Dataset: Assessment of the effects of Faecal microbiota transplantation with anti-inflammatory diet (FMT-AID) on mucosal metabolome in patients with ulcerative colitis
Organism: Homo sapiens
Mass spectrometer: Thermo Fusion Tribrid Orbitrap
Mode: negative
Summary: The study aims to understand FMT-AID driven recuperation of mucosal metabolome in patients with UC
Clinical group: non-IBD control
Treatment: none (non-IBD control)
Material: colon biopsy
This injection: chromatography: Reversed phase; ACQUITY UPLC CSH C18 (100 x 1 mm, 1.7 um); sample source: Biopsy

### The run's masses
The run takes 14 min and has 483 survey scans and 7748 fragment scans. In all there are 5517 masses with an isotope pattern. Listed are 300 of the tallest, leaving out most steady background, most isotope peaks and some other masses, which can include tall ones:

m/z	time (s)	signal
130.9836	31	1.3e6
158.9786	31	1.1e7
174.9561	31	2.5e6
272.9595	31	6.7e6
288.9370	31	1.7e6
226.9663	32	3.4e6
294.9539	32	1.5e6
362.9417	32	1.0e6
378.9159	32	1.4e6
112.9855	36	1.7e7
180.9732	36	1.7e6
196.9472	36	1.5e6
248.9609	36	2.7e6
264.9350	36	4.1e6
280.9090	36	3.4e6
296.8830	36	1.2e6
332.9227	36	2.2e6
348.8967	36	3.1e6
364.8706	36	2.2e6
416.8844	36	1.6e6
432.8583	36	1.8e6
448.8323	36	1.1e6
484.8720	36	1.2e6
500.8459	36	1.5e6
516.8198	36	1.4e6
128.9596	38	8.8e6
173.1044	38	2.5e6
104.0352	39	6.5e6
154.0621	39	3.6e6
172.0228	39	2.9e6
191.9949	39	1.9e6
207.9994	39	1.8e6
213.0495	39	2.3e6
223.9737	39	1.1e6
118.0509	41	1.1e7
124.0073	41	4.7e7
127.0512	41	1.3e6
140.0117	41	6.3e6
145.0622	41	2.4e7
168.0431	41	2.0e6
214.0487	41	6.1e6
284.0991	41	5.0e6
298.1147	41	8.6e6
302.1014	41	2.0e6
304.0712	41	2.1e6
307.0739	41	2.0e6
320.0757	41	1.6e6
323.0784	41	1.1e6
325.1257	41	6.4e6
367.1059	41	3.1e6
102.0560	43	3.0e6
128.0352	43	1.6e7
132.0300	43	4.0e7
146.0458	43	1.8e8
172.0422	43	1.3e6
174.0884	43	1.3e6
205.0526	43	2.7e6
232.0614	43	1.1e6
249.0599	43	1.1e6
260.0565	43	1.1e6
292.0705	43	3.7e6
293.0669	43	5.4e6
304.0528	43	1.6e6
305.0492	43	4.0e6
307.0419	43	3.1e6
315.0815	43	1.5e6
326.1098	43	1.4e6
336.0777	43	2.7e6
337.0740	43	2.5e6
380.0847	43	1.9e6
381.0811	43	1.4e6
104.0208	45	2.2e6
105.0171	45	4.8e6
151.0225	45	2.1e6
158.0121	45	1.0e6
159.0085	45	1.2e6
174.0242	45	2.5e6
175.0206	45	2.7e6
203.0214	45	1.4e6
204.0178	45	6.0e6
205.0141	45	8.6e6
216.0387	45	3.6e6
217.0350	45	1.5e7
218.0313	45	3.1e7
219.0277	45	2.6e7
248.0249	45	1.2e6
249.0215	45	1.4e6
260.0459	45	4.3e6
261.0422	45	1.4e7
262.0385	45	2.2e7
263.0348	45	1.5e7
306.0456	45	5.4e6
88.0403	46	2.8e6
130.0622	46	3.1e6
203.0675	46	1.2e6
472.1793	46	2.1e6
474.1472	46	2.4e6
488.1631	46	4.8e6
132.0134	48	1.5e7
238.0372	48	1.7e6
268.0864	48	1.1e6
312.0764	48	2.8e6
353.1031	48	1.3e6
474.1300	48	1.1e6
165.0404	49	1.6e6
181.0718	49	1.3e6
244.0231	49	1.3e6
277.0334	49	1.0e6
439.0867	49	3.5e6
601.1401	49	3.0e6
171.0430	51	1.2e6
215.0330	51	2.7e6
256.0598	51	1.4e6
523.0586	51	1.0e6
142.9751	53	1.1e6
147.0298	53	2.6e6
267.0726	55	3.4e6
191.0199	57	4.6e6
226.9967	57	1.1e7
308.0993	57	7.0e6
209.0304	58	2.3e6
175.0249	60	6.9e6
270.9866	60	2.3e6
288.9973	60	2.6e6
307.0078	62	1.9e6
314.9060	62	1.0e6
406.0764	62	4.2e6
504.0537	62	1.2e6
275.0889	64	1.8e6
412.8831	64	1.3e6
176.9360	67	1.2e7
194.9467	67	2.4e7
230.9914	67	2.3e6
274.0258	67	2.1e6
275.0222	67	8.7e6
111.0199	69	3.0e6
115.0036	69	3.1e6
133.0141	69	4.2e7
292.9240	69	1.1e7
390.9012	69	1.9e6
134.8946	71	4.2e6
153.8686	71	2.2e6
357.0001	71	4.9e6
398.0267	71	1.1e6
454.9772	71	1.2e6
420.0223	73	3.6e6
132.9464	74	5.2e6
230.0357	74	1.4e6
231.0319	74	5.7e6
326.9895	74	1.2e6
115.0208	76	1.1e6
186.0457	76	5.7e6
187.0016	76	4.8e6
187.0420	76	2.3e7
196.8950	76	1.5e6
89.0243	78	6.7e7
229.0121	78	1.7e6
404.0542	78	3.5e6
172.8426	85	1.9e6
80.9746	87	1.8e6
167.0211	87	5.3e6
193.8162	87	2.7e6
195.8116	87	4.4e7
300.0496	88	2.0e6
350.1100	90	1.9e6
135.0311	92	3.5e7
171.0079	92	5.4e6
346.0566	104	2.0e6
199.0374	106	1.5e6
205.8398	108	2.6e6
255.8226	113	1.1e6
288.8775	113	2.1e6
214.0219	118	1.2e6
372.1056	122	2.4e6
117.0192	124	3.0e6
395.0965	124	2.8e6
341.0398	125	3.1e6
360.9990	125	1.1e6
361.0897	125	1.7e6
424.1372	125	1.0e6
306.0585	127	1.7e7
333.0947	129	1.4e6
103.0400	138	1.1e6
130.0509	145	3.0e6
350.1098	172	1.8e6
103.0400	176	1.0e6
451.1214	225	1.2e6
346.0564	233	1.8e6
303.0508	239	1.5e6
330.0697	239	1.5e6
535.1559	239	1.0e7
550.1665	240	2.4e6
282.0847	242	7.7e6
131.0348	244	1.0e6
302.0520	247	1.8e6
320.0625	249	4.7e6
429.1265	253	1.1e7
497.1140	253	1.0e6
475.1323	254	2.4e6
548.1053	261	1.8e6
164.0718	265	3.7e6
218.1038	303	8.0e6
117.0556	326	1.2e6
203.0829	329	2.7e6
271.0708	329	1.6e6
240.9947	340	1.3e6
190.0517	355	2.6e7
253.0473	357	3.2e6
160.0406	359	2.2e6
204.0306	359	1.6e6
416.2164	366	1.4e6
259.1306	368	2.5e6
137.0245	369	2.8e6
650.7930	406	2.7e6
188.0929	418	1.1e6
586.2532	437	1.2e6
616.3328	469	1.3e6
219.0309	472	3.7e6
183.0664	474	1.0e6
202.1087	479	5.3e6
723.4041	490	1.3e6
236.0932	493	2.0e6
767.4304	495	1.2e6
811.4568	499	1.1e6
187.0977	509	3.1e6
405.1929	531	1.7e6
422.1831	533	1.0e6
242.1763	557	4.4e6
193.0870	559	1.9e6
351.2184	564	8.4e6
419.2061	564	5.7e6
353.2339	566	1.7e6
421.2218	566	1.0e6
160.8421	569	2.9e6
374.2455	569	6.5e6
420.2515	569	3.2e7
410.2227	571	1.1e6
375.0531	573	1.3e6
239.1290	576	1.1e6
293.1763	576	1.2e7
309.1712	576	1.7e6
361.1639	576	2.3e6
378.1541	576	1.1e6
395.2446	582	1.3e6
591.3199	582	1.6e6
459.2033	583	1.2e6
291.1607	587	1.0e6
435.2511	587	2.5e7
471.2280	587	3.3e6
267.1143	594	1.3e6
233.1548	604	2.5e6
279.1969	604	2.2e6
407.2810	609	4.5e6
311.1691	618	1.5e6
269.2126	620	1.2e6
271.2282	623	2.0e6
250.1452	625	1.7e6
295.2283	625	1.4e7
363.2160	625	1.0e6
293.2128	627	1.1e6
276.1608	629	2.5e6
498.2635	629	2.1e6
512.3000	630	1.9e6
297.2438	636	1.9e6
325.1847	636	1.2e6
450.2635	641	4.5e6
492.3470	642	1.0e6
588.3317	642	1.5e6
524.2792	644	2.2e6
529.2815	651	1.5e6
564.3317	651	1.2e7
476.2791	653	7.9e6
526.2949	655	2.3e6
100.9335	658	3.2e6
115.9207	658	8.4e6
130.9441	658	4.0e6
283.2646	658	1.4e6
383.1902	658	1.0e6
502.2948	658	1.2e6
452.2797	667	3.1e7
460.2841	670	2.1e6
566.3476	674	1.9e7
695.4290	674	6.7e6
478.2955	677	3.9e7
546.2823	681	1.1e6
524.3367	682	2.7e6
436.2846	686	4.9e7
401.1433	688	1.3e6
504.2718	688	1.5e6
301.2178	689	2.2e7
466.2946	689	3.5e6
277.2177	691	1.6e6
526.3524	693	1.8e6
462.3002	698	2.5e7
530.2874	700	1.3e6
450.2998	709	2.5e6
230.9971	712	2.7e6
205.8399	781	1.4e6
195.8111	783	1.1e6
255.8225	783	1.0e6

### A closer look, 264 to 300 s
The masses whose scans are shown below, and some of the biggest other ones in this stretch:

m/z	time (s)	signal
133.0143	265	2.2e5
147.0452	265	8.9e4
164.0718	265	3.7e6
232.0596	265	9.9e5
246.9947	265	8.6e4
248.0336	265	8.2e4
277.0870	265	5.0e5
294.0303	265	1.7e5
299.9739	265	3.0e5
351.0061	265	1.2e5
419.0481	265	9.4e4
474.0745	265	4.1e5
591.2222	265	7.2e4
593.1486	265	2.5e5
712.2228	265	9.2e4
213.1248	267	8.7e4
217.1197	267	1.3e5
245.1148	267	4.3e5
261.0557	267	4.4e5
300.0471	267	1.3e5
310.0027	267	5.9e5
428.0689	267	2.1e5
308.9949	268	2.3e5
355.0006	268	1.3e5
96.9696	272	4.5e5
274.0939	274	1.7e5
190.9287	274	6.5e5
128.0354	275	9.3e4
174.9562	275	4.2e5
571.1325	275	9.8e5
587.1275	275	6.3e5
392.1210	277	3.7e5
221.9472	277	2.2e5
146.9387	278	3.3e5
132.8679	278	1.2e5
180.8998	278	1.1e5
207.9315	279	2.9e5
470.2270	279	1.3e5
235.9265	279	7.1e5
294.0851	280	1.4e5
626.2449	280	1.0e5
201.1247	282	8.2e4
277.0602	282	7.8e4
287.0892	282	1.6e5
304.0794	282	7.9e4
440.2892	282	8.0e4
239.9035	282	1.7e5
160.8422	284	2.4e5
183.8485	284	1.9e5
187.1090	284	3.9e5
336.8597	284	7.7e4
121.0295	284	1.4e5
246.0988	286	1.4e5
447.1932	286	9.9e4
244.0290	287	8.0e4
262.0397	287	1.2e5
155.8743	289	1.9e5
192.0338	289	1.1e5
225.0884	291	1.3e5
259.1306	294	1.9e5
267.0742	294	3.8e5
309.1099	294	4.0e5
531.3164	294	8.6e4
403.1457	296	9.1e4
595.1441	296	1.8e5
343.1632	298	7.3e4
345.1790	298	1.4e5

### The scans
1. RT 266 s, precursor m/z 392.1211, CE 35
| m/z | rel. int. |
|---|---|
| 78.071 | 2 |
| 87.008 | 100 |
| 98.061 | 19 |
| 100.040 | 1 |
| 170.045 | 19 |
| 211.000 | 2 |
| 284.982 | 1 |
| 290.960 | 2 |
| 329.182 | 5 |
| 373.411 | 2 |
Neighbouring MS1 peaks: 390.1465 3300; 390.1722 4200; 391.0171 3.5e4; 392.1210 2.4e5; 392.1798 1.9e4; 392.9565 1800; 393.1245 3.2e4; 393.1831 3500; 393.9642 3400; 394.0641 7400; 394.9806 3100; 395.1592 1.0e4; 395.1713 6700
Ion C15H22NO11-, likely [M-H]- of C15H23NO11; structure open. Confidence 0.91. Class: Organooxygen compounds.
Peak formulas, by exact mass:
170.045 C7H8NO4-
98.061 C5H8NO-
87.008 C3H3O3-
Ranked candidates for C15H23NO11 [M-H]-:
CC(=O)NC1C(O)CC(O)(C(=O)O)OC1C(O)C(COC(C)=O)OC(C)=O: 18%
CC(=O)NC1C(O)CC(O)(C(=O)O)OC1C(OC(C)=O)C(O)COC(C)=O: 12%
CC(=O)NC(C(O)CC(=O)C(=O)O)C(O)C(OC(C)=O)C(O)COC(C)=O: 3%
other: 67%

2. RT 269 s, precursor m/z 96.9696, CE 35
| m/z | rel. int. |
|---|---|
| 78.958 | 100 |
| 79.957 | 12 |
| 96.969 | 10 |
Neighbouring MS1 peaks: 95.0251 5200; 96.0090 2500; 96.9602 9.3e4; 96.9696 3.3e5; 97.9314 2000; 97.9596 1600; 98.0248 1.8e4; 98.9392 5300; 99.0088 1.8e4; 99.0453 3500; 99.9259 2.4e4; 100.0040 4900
Ion formula H2O4P-; adduct and structure open. Possibly formed in the source. Confidence 0.91.
Peak formulas, by exact mass:
96.969 precursor
78.958 O3P- (H2O lost)

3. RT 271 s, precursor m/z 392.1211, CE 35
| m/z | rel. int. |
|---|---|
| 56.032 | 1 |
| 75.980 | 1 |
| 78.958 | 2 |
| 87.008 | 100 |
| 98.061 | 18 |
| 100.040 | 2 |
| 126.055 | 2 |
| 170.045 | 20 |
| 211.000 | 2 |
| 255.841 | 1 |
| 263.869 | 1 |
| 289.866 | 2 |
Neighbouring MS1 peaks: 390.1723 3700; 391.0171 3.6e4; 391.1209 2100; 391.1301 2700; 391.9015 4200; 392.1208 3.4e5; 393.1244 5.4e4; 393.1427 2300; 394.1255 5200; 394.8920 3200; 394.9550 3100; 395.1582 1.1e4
Ion C15H22NO11-, likely [M-H]- of C15H23NO11; structure open. Confidence 0.92. Class: Organooxygen compounds.
Peak formulas, by exact mass:
170.045 C7H8NO4-
98.061 C5H8NO-
87.008 C3H3O3-
Ranked candidates for C15H23NO11 [M-H]-:
CC(=O)NC1C(O)CC(O)(C(=O)O)OC1C(O)C(COC(C)=O)OC(C)=O: 18%
CC(=O)NC1C(O)CC(O)(C(=O)O)OC1C(OC(C)=O)C(O)COC(C)=O: 12%
CC(=O)NC(C(O)CC(=O)C(=O)O)C(O)C(OC(C)=O)C(O)COC(C)=O: 3%
other: 67%

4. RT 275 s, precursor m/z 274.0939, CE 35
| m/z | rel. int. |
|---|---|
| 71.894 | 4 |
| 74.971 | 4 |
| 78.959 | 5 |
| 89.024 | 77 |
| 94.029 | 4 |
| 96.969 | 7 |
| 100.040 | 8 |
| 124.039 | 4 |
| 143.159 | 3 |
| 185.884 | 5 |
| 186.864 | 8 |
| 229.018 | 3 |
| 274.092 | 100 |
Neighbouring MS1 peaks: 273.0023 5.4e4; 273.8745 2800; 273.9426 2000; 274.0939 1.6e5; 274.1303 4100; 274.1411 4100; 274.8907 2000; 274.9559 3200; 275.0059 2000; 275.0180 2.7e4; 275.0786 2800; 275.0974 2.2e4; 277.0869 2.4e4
Ion C11H16NO7-, likely [M-H]- of C11H17NO7; structure open. Confidence 0.95.
Peak formulas, by exact mass:
274.092 precursor
124.039 C6H6NO2-
100.040 C4H6NO2-
94.029 C5H4NO-
89.024 C3H5O3-
Ranked candidates for C11H17NO7 [M-H]-:
CC(O)=NC1C2OCC(O2)C(O)C1OC(C)C(=O)O: 48%
other: 52%

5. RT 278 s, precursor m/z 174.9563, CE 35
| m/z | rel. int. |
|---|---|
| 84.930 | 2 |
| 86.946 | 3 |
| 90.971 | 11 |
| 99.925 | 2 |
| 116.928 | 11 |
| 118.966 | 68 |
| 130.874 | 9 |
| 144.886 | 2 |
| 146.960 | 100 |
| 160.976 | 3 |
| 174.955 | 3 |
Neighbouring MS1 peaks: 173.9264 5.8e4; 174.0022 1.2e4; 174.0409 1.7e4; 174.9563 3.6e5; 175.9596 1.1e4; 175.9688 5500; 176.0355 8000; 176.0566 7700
Probably not a sample metabolite as such: calcium adduct ion, CaC3H3O6-. Confidence 0.89.

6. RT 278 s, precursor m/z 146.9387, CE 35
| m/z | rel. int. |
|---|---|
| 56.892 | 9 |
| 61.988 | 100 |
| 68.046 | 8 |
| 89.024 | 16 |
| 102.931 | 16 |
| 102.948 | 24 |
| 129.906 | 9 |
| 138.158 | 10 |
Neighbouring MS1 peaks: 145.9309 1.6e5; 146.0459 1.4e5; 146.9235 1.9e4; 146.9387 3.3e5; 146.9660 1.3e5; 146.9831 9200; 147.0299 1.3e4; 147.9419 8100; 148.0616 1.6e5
Precursor loses CO2 to 102.948.

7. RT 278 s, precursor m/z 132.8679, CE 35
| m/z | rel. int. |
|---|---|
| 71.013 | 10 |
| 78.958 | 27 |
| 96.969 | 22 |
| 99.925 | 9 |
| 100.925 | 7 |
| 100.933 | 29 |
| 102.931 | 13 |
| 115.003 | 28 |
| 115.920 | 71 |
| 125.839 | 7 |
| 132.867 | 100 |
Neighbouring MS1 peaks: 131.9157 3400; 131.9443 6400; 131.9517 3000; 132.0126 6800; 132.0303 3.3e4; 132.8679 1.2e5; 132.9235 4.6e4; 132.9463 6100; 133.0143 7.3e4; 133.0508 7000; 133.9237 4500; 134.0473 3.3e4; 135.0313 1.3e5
No confident match or formula. The spectrum may be mixed.

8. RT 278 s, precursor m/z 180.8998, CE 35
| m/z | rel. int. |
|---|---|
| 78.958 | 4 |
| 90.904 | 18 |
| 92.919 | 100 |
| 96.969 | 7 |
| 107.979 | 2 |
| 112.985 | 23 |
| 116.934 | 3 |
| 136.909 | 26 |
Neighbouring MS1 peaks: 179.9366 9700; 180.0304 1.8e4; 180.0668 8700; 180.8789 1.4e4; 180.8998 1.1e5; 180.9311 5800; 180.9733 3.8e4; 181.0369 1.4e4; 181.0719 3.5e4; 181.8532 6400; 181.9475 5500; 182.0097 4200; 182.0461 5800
Reads as inorganic or metal-containing ion. Confidence 0.80. The spectrum may be mixed.

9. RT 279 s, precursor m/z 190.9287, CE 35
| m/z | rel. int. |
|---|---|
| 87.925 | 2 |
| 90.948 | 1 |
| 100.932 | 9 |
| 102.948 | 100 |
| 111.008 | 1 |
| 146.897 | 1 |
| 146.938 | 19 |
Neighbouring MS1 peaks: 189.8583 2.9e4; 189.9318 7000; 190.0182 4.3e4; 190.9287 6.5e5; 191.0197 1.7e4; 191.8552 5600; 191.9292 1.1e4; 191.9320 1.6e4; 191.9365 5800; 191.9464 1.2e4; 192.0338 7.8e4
Reads as inorganic or metal-containing ion. Confidence 0.80.

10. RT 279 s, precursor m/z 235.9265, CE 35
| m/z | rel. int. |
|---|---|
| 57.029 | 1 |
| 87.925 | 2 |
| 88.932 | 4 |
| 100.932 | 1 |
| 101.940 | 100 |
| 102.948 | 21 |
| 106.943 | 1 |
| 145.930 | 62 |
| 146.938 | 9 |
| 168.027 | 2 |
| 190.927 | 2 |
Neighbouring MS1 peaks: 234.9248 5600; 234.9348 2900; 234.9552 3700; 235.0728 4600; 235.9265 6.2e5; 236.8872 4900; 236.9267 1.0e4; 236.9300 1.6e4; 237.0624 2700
Reads as inorganic or metal-containing ion. Confidence 0.80.

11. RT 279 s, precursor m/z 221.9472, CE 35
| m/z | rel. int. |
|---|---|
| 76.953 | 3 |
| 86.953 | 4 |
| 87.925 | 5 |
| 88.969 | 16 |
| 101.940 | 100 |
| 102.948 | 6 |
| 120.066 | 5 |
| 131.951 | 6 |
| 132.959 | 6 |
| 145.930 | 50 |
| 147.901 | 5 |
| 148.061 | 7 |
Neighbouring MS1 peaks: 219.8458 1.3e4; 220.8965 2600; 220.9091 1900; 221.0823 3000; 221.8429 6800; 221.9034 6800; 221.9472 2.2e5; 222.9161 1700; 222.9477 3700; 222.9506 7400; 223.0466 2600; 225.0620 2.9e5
Reads as inorganic or metal-containing ion. Confidence 0.80.

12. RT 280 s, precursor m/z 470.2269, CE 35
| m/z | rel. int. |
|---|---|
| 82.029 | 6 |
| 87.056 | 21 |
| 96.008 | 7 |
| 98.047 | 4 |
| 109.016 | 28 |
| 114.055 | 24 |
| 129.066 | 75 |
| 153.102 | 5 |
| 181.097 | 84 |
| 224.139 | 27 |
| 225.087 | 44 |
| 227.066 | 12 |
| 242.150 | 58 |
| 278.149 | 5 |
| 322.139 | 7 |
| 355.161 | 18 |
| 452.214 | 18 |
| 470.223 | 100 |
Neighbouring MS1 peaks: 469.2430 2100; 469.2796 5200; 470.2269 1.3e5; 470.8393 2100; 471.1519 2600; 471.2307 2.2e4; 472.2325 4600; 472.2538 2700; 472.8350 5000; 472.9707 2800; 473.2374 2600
Ion formula probably C20H32N5O8-. Confidence 0.51.
Peak formulas, by exact mass:
470.223 precursor
452.214 C20H30N5O7- (H2O lost)
322.139 C15H20N3O5-
278.149 C14H20N3O3-
242.150 C11H20N3O3-
227.066 C9H11N2O5-
225.087 C10H13N2O4-
224.139 C11H18N3O2-
181.097 C9H13N2O2-
153.102 C8H13N2O-
129.066 C5H9N2O2-
114.055 C5H8NO2-
109.016 C5H3NO2-•
96.008 C4H2NO2-
87.056 C3H7N2O-
82.029 C4H4NO-
Ranked candidates for C20H33N5O8 [M-H]-:
CC(=O)NC(C)C(=O)NC(CC(=O)O)C(=O)NC(CCCCN)C(=O)N1CCCC1C(=O)O: 29%
other: 71%

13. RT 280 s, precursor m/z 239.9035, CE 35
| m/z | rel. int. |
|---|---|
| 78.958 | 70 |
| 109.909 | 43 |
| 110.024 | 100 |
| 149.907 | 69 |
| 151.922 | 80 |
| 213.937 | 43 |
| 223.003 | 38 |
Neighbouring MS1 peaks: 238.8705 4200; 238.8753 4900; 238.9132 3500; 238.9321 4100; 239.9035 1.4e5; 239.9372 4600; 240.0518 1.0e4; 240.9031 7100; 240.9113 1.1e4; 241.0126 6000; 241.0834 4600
Reads as inorganic or metal-containing ion. Confidence 0.65.

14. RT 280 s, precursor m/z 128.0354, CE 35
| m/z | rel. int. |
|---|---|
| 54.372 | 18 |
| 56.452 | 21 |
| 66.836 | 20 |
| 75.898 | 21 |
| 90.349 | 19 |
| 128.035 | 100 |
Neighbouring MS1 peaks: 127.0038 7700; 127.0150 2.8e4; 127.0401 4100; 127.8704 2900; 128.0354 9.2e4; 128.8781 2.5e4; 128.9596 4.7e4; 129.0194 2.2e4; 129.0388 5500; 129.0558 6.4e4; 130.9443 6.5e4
Ion formula C5H6NO3-; adduct and structure open. Another ion of the same compound would help confirm this.

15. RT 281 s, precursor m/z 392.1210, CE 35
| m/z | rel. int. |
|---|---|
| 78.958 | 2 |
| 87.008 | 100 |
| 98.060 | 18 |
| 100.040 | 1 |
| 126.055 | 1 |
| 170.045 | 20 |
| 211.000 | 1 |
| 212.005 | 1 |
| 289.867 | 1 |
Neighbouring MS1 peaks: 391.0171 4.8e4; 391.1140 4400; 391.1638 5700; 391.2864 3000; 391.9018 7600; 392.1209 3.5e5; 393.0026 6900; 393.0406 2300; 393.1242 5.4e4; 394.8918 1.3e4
Ion C15H22NO11-, likely [M-H]- of C15H23NO11; structure open. Confidence 0.92.
Peak formulas, by exact mass:
170.045 C7H8NO4-
98.060 C5H8NO-
87.008 C3H3O3-
Ranked candidates for C15H23NO11 [M-H]-:
CC(=O)NC1C(O)CC(O)(C(=O)O)OC1C(O)C(COC(C)=O)OC(C)=O: 18%
CC(=O)NC1C(O)CC(O)(C(=O)O)OC1C(OC(C)=O)C(O)COC(C)=O: 12%
CC(=O)NC(C(O)CC(=O)C(=O)O)C(O)C(OC(C)=O)C(O)COC(C)=O: 3%
other: 67%

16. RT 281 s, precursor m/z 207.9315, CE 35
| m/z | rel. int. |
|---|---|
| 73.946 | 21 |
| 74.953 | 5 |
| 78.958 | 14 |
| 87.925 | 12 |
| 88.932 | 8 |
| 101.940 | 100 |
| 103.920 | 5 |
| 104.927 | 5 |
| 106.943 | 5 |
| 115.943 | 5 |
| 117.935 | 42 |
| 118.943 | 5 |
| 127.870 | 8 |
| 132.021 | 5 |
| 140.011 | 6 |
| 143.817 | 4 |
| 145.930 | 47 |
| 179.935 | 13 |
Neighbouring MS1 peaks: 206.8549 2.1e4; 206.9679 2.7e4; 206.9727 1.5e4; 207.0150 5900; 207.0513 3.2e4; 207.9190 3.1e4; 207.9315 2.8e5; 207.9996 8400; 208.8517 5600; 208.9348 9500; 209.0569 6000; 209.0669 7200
Reads as inorganic or metal-containing ion. Confidence 0.80.

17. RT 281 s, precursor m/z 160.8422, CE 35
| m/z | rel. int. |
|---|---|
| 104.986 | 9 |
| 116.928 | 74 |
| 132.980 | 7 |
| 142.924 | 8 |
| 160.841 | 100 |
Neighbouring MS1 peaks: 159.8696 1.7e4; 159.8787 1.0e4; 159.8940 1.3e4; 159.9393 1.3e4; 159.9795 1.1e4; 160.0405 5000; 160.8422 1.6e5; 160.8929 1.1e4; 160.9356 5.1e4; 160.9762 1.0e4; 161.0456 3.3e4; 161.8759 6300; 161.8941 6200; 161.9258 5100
Reads as inorganic or metal-containing ion. Confidence 0.80.

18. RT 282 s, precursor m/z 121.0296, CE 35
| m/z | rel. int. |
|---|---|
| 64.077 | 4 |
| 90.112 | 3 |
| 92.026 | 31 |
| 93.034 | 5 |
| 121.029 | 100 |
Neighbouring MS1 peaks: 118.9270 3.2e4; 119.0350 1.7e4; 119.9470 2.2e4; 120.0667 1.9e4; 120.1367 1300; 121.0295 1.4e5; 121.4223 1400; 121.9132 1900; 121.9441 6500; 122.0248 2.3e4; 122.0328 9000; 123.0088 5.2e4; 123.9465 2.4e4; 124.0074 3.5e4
[M-H]- of C7H6O2; a weak lead is 4-hydroxybenzaldehyde, O=Cc1ccc(O)cc1 or something close to it. Confidence 0.52. Class: Organooxygen compounds.
Peak formulas, by exact mass:
121.029 precursor
93.034 C6H5O- (CO lost)
92.026 C6H4O-•
Ranked candidates for C7H6O2 [M-H]-:
4-hydroxybenzaldehyde, O=Cc1ccc(O)cc1: 47%
3-Hydroxybenzaldehyde, O=Cc1cccc(O)c1: 14%
2-Hydroxybenzaldehyde, O=Cc1ccccc1O: 10%
other: 29%

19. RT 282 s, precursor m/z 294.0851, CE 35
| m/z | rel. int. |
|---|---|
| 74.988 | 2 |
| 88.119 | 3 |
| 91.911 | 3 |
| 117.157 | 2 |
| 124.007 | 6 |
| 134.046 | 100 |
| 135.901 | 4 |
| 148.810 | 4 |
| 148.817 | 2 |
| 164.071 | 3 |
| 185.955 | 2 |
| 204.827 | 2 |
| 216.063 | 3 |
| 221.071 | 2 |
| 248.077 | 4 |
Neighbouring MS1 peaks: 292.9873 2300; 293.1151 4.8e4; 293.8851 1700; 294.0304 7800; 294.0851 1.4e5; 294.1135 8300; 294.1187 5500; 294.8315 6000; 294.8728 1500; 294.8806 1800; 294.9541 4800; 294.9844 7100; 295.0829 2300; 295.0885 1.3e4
Ion formula probably C11H12N5O5-. Confidence 0.74.
Peak formulas, by exact mass:
248.077 C10H10N5O3- (CH2O2 lost)
134.046 C5H4N5-

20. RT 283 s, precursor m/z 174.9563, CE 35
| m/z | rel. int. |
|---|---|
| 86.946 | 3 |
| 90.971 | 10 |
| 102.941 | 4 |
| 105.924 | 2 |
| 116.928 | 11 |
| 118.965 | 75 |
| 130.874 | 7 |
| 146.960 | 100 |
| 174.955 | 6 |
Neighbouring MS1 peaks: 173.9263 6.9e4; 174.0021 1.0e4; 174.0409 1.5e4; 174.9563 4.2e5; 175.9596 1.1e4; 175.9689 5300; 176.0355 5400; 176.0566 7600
Probably not a sample metabolite as such: calcium adduct ion, CaC3H3O6-. Confidence 0.89.

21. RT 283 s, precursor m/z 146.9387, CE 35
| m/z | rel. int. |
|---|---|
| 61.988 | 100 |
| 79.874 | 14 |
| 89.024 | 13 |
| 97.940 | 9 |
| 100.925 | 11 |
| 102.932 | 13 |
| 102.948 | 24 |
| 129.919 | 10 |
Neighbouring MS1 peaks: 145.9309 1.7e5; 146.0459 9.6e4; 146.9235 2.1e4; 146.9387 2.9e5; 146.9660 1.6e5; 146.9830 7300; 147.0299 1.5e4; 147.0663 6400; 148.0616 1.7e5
Precursor loses CO2 to 102.948.

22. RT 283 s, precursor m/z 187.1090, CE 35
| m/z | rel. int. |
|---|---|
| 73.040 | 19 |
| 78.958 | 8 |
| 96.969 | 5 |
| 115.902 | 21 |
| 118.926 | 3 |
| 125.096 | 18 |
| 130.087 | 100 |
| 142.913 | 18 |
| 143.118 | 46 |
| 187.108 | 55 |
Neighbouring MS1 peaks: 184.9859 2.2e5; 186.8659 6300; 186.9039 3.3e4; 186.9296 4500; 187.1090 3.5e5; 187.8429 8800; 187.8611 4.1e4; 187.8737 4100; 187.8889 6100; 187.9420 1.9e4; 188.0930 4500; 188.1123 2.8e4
Ion C8H15N2O3-, likely [M-H]- of C8H16N2O3; structure open. Confidence 0.93. Class: Carboxylic acids and derivatives.
Peak formulas, by exact mass:
187.108 precursor
143.118 C7H15N2O- (CO2 lost)
130.087 C6H12NO2- (C2H3NO lost)
73.040 C2H5N2O-
Ranked candidates for C8H16N2O3 [M-H]-:
Gly-Leu, CC(C)CC(NC(=O)CN)C(=O)O: 38%
Gly-Ile, CCC(C)C(NC(=O)CN)C(=O)O: 6%
other: 56%

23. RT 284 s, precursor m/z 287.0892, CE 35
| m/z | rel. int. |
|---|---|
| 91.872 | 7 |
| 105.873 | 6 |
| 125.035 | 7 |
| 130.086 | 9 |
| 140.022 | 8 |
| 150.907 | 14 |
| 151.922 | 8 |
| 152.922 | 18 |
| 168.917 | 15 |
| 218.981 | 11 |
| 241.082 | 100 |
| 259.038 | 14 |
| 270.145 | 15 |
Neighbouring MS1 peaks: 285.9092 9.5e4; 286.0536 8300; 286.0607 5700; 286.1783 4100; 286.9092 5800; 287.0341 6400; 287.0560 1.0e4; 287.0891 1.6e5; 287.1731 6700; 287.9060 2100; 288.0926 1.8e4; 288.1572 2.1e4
Ion formula C11H15N2O7-; adduct and structure open. Confidence 0.99.
Peak formulas, by exact mass:
241.082 C10H13N2O5- (CH2O2 lost)
130.086 C6H12NO2-
125.035 C5H5N2O2-

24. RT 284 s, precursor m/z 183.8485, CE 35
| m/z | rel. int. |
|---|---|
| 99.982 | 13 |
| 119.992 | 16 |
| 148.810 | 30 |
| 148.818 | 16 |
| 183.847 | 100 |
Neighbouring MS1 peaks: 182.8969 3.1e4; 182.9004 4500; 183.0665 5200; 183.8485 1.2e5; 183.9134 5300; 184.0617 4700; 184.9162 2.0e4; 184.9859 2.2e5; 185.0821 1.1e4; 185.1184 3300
Reads as inorganic or metal-containing ion. Confidence 0.65.

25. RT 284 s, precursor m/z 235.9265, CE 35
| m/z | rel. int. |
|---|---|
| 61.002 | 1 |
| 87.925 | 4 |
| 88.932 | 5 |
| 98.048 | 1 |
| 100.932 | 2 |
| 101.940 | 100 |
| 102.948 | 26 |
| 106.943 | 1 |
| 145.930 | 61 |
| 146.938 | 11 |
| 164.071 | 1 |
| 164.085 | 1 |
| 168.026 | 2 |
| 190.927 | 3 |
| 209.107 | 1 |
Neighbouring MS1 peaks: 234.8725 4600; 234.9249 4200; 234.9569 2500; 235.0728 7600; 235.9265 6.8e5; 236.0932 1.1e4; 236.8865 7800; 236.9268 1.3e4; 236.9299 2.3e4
Reads as inorganic or metal-containing ion. Confidence 0.80.

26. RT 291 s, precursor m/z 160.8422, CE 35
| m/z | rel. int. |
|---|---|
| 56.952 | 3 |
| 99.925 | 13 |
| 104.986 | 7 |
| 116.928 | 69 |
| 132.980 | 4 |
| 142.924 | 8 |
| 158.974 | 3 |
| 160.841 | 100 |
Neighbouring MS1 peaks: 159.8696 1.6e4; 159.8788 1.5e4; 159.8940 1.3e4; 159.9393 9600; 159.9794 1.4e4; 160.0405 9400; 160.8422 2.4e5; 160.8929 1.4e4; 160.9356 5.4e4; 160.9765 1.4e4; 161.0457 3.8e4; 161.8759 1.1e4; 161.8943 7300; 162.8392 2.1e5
Reads as inorganic or metal-containing ion. Confidence 0.80.

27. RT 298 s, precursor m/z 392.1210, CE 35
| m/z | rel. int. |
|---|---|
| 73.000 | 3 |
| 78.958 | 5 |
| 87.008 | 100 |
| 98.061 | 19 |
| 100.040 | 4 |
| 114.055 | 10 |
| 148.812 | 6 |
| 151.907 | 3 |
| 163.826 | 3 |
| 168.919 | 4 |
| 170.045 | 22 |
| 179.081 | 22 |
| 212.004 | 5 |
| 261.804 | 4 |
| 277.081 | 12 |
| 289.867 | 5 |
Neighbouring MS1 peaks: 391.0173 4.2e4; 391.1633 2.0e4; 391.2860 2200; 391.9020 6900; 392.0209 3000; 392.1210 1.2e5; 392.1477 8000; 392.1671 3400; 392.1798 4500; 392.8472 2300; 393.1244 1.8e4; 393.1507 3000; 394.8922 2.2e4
Ion C15H22NO11-, likely [M-H]- of C15H23NO11; structure open. Confidence 0.87. Class: Organooxygen compounds.
Peak formulas, by exact mass:
212.004 C4H6NO9-
170.045 C7H8NO4-
114.055 C5H8NO2-
98.061 C5H8NO-
87.008 C3H3O3-
Ranked candidates for C15H23NO11 [M-H]-:
CC(=O)NC1C(O)CC(O)(C(=O)O)OC1C(O)C(COC(C)=O)OC(C)=O: 18%
CC(=O)NC1C(O)CC(O)(C(=O)O)OC1C(OC(C)=O)C(O)COC(C)=O: 12%
CC(=O)NC(C(O)CC(=O)C(=O)O)C(O)C(OC(C)=O)C(O)COC(C)=O: 3%
other: 67%

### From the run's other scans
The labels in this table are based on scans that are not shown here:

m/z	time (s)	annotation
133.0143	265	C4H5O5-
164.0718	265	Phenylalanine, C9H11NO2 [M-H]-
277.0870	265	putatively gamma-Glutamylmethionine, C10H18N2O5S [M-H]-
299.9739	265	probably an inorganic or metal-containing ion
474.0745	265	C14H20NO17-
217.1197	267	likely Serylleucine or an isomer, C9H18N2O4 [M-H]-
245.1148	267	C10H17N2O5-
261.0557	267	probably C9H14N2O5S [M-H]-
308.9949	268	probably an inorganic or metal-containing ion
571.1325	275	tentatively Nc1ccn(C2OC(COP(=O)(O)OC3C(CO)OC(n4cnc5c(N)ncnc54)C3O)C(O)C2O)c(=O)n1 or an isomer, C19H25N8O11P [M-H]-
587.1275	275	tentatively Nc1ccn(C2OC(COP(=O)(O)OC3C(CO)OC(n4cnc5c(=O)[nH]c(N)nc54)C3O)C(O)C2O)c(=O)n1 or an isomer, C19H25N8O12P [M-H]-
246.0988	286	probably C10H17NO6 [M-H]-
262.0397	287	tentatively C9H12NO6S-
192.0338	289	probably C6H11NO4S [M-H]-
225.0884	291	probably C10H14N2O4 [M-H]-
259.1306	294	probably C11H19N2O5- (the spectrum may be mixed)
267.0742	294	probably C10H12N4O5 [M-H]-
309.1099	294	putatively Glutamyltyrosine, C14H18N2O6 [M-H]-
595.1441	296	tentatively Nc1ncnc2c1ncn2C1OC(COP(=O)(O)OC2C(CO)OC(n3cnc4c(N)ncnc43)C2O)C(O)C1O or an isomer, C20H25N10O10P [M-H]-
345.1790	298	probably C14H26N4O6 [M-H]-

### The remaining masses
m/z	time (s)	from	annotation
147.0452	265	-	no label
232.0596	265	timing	probably [M-H+HCOONa]- of the molecule that gives 164.0718 (Phenylalanine)
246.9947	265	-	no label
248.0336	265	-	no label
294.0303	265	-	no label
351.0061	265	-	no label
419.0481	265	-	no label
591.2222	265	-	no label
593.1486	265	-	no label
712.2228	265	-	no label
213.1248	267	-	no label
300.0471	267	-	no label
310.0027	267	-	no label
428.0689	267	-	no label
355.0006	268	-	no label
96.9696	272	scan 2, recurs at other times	probably H2O4P- (perhaps background, or a peak's tail)
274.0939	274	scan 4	probably C11H17NO7 [M-H]-
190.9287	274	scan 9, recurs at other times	probably an inorganic or metal-containing ion (perhaps background, or a peak's tail)
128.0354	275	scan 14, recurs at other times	probably C5H6NO3- (perhaps background, or a peak's tail)
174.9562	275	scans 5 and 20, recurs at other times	probably a calcium adduct ion (perhaps background, or a peak's tail)
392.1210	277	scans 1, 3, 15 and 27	probably C15H23NO11 [M-H]-
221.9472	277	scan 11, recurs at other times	probably an inorganic or metal-containing ion (perhaps background, or a peak's tail)
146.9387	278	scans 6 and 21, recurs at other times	no label (perhaps background, or a peak's tail)
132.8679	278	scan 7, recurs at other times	no label (perhaps background, or a peak's tail)
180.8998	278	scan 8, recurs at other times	probably an inorganic or metal-containing ion (perhaps background, or a peak's tail)
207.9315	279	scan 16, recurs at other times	probably an inorganic or metal-containing ion (perhaps background, or a peak's tail)
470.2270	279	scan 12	tentatively C20H32N5O8-
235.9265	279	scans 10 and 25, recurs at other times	probably an inorganic or metal-containing ion (perhaps background, or a peak's tail)
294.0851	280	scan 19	tentatively C11H12N5O5-
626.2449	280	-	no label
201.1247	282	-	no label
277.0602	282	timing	probably [M+Cl]- of the molecule that gives 287.0892 (C10H14N2O5)
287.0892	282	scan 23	C11H15N2O7-, which with 277.0602 and 304.0794 fits [M+HCOO]- of C10H14N2O5
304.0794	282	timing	probably [M+NO3]- of the molecule that gives 287.0892 (C10H14N2O5)
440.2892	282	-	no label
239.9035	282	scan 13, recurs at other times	probably an inorganic or metal-containing ion (perhaps background, or a peak's tail)
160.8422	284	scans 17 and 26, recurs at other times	probably an inorganic or metal-containing ion (perhaps background, or a peak's tail)
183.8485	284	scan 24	probably an inorganic or metal-containing ion
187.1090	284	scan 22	probably C8H16N2O3 [M-H]-
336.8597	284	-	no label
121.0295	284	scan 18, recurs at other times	tentatively 4-hydroxybenzaldehyde or an isomer, C7H6O2 [M-H]- (perhaps background, or a peak's tail)
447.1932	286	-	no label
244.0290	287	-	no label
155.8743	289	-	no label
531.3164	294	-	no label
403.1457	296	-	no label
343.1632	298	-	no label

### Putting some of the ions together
- At 265 s, 2 masses probably come from one molecule, Phenylalanine (C9H11NO2): 164.0718 [M-H]- and 232.0596 [M-H+HCOONa]-.
- At 282 s, 3 masses probably come from one molecule, C10H14N2O5: 287.0892 [M+HCOO]-, 277.0602 [M+Cl]- and 304.0794 [M+NO3]-.